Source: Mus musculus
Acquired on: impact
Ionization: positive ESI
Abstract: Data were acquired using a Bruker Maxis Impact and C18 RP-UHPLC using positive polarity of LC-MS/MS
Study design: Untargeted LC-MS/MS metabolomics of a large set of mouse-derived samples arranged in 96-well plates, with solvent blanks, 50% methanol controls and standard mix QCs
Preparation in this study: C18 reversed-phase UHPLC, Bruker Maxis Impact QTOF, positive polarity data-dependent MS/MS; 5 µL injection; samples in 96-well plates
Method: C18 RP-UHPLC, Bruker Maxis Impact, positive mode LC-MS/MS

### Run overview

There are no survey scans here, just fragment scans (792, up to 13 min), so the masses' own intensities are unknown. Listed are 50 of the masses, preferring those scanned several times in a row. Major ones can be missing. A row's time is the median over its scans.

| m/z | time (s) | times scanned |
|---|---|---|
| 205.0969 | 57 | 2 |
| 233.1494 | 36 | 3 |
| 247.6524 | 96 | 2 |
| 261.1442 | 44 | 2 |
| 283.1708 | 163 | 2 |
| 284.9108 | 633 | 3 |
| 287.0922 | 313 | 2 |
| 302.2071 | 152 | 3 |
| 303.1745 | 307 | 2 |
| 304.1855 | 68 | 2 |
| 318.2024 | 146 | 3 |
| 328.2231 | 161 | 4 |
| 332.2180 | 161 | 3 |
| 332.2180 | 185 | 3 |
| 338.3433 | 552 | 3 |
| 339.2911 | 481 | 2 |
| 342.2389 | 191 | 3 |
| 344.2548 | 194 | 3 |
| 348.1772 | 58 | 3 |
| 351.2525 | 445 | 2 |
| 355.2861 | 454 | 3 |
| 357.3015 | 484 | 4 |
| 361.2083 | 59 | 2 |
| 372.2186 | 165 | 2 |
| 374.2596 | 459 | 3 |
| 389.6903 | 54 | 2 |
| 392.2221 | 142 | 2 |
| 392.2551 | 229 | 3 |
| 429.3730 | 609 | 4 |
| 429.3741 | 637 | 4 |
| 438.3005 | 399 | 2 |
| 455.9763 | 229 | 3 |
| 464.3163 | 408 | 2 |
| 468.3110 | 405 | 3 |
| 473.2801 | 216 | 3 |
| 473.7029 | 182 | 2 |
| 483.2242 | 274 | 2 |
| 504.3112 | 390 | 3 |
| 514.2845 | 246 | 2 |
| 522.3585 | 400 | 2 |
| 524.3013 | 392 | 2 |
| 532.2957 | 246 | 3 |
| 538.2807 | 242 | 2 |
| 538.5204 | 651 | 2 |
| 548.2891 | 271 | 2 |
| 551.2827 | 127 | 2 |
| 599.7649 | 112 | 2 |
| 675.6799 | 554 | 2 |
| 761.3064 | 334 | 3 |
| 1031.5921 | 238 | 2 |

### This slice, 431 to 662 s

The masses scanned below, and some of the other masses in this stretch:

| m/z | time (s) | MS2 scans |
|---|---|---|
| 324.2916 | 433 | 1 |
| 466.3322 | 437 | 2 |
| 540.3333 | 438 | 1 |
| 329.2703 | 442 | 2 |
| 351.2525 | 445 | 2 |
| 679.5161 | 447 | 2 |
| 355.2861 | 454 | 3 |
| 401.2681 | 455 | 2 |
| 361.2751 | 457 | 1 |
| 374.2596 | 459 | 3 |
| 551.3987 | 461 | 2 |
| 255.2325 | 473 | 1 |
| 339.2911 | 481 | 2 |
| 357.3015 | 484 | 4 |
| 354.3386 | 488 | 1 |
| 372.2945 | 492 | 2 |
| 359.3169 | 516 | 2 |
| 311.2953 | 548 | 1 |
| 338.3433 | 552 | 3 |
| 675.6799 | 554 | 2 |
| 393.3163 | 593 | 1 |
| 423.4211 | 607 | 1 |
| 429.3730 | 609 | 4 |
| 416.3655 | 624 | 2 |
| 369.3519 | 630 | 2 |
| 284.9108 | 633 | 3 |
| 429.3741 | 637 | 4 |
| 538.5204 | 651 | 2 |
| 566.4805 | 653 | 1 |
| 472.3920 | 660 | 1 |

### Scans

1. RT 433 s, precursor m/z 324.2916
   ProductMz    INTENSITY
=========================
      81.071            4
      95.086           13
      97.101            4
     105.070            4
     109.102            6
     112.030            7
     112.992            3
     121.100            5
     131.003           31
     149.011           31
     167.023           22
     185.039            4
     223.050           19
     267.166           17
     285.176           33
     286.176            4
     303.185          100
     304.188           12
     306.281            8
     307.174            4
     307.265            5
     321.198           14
Ion formula C20H38NO2+; adduct and structure open. Some main peaks are unassigned, so the spectrum may be mixed.

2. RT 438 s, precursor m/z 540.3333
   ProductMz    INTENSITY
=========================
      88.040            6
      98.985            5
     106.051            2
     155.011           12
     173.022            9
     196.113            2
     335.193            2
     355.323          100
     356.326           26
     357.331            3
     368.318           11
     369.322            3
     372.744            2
Probably LPS 19:0, C25H50NO9P, as [M+H]+.
Fragment ions: m/z 368.318 C22H42NO3+; m/z 355.323 C22H43O3+; m/z 173.022 C3H10O6P+; m/z 155.011 C3H8O5P+; m/z 98.985 H4O4P+; m/z 88.040 C3H6NO2+

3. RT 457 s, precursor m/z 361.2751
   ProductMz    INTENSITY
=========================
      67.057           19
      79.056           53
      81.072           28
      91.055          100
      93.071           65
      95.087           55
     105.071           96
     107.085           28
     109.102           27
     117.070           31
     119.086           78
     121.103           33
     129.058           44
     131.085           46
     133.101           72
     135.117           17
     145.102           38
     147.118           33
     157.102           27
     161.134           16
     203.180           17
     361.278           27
Ion C23H37O3+, likely [M+H]+ of C23H36O3; structure open. Class: Fatty Acyls.
Candidates for C23H36O3 [M+H]+, with the chance of each: 0.17 O-Arachidonoyl Glycidol, CCCCCC=CCC=CCC=CCC=CCCCC(=O)OCC1CO1; 0.83 something else
Fragment ions: m/z 361.278 C23H37O3+ (precursor); m/z 203.180 C15H23+; m/z 161.134 C12H17+; m/z 157.102 C12H13+; m/z 147.118 C11H15+; m/z 145.102 C11H13+; m/z 135.117 C10H15+; m/z 133.101 C10H13+; m/z 131.085 C10H11+; m/z 121.103 C9H13+; m/z 119.086 C9H11+; m/z 117.070 C9H9+; m/z 109.102 C8H13+; m/z 107.085 C8H11+; m/z 105.071 C8H9+; m/z 95.087 C7H11+; m/z 93.071 C7H9+; m/z 91.055 C7H7+

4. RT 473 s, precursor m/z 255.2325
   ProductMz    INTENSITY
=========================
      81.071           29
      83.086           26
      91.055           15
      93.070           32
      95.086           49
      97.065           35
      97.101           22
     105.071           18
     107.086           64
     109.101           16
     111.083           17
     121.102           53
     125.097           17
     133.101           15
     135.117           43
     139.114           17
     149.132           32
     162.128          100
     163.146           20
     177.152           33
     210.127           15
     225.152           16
Ion formula C16H31O2+; adduct and structure open. Class: Fatty Acyls.
Fragment ions: m/z 135.117 C10H15+; m/z 133.101 C10H13+; m/z 125.097 C8H13O+; m/z 121.102 C9H13+; m/z 109.101 C8H13+; m/z 107.086 C8H11+; m/z 105.071 C8H9+; m/z 97.101 C7H13+; m/z 97.065 C6H9O+; m/z 95.086 C7H11+; m/z 93.070 C7H9+; m/z 91.055 C7H7+; m/z 83.086 C6H11+; m/z 81.071 C6H9+

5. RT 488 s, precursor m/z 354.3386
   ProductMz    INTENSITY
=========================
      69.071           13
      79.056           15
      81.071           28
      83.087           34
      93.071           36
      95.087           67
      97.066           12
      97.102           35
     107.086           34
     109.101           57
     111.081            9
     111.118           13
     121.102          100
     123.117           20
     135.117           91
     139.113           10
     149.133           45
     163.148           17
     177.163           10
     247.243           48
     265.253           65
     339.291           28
Ion formula probably C22H44NO2+.
Fragment ions: m/z 265.253 C18H33O+ (C4H11NO lost); m/z 177.163 C13H21+; m/z 163.148 C12H19+; m/z 149.133 C11H17+; m/z 139.113 C9H15O+; m/z 135.117 C10H15+; m/z 123.117 C9H15+; m/z 121.102 C9H13+; m/z 111.118 C8H15+; m/z 111.081 C7H11O+; m/z 109.101 C8H13+; m/z 107.086 C8H11+; m/z 97.102 C7H13+; m/z 97.066 C6H9O+; m/z 95.087 C7H11+; m/z 93.071 C7H9+; m/z 83.087 C6H11+; m/z 81.071 C6H9+; m/z 79.056 C6H7+; m/z 69.071 C5H9+

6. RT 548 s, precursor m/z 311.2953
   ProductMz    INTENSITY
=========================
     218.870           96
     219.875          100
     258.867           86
Ion formula probably C20H39O2+. Some main peaks are unassigned, so the spectrum may be mixed.

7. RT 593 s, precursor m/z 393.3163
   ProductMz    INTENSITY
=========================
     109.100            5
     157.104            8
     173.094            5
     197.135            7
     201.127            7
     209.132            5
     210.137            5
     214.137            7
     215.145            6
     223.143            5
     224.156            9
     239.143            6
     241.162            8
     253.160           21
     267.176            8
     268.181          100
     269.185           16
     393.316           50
Ion formula probably C28H41O+. The call may need more than this one scan.
Candidates for C28H40O [M+H]+, with the chance of each: 0.22 Ergosta-4,6,8(14),22-tetraen-3-one, CC(C)C(C)C=CC(C)C1CCC2=C3C=CC4=CC(=O)CCC4(C)C3CCC21C; 0.78 something else
Fragment ions: m/z 393.316 C28H41O+ (precursor); m/z 267.176 C19H23O+; m/z 253.160 C18H21O+; m/z 239.143 C17H19O+; m/z 215.145 C15H19O+; m/z 209.132 C16H17+; m/z 201.127 C14H17O+; m/z 109.100 C8H13+

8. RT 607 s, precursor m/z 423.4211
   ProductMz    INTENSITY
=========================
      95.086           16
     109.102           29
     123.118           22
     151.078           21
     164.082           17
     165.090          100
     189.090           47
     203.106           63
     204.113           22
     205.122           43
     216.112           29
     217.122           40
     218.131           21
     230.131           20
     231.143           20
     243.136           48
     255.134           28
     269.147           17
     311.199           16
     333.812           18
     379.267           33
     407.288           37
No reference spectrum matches. No formula scored well. Low-mass fragments fit 123.118 C9H15+, 109.102 C8H13+.

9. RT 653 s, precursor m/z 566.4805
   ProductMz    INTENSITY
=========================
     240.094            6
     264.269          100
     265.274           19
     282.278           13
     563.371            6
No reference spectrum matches. Candidate ion formulas, none certain: C34H64NO5+ 0.30.

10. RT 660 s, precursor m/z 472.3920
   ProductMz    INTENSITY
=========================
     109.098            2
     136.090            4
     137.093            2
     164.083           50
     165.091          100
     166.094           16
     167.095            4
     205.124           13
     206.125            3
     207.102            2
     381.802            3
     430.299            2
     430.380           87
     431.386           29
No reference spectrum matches. Candidate ion formulas, none certain: C29H50N3O2+ 0.24. Losses from the precursor: C2H2O to 430.380.

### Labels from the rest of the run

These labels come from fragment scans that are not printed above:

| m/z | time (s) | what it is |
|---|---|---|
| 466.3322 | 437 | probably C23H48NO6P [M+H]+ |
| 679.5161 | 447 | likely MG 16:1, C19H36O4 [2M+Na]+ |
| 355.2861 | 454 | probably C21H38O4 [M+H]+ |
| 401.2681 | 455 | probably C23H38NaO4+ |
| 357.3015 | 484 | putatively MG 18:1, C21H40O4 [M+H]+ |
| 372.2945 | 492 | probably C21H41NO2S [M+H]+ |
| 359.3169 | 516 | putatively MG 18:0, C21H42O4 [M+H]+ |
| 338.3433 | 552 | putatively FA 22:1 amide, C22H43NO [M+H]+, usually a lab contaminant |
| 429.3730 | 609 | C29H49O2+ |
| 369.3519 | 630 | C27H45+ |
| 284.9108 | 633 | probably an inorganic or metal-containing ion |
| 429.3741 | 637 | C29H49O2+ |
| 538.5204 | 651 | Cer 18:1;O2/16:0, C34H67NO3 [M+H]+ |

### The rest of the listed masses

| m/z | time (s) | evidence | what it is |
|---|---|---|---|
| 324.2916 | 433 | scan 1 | probably C20H38NO2+ (the spectrum may be mixed) |
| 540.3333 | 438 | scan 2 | likely LPS 19:0, C25H50NO9P [M+H]+ |
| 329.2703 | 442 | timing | probably [M+H]+ of the molecule that gives 679.5161 (likely MG 16:1) |
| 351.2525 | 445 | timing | probably [M+Na]+ of the molecule that gives 679.5161 (likely MG 16:1) |
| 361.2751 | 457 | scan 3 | probably C23H36O3 [M+H]+ |
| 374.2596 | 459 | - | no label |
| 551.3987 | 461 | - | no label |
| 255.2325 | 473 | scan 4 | C16H31O2+ |
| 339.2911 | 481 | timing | probably [M+H-H2O]+ of the molecule that gives 357.3015 (putatively MG 18:1) |
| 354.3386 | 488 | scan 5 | tentatively C22H44NO2+ |
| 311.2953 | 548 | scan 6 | tentatively C20H39O2+ (the spectrum may be mixed) |
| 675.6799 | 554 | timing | probably [2M+H]+ of the molecule that gives 338.3433 (putatively FA 22:1 amide), usually a lab contaminant |
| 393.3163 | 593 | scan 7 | tentatively C28H41O+ |
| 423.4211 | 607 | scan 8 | no label |
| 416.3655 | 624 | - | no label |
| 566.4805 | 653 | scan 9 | no label |
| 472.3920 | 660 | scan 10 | no label |

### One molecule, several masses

- At 447 s, 3 masses probably come from one molecule, likely MG 16:1 (C19H36O4): 679.5161 [2M+Na]+, 329.2703 [M+H]+ and 351.2525 [M+Na]+.
- At 484 s, 2 masses probably come from one molecule, putatively MG 18:1 (C21H40O4): 357.3015 [M+H]+ and 339.2911 [M+H-H2O]+.
- At 552 s, 2 masses probably come from one molecule, putatively FA 22:1 amide (C22H43NO), usually a lab contaminant: 338.3433 [M+H]+ and 675.6799 [2M+H]+.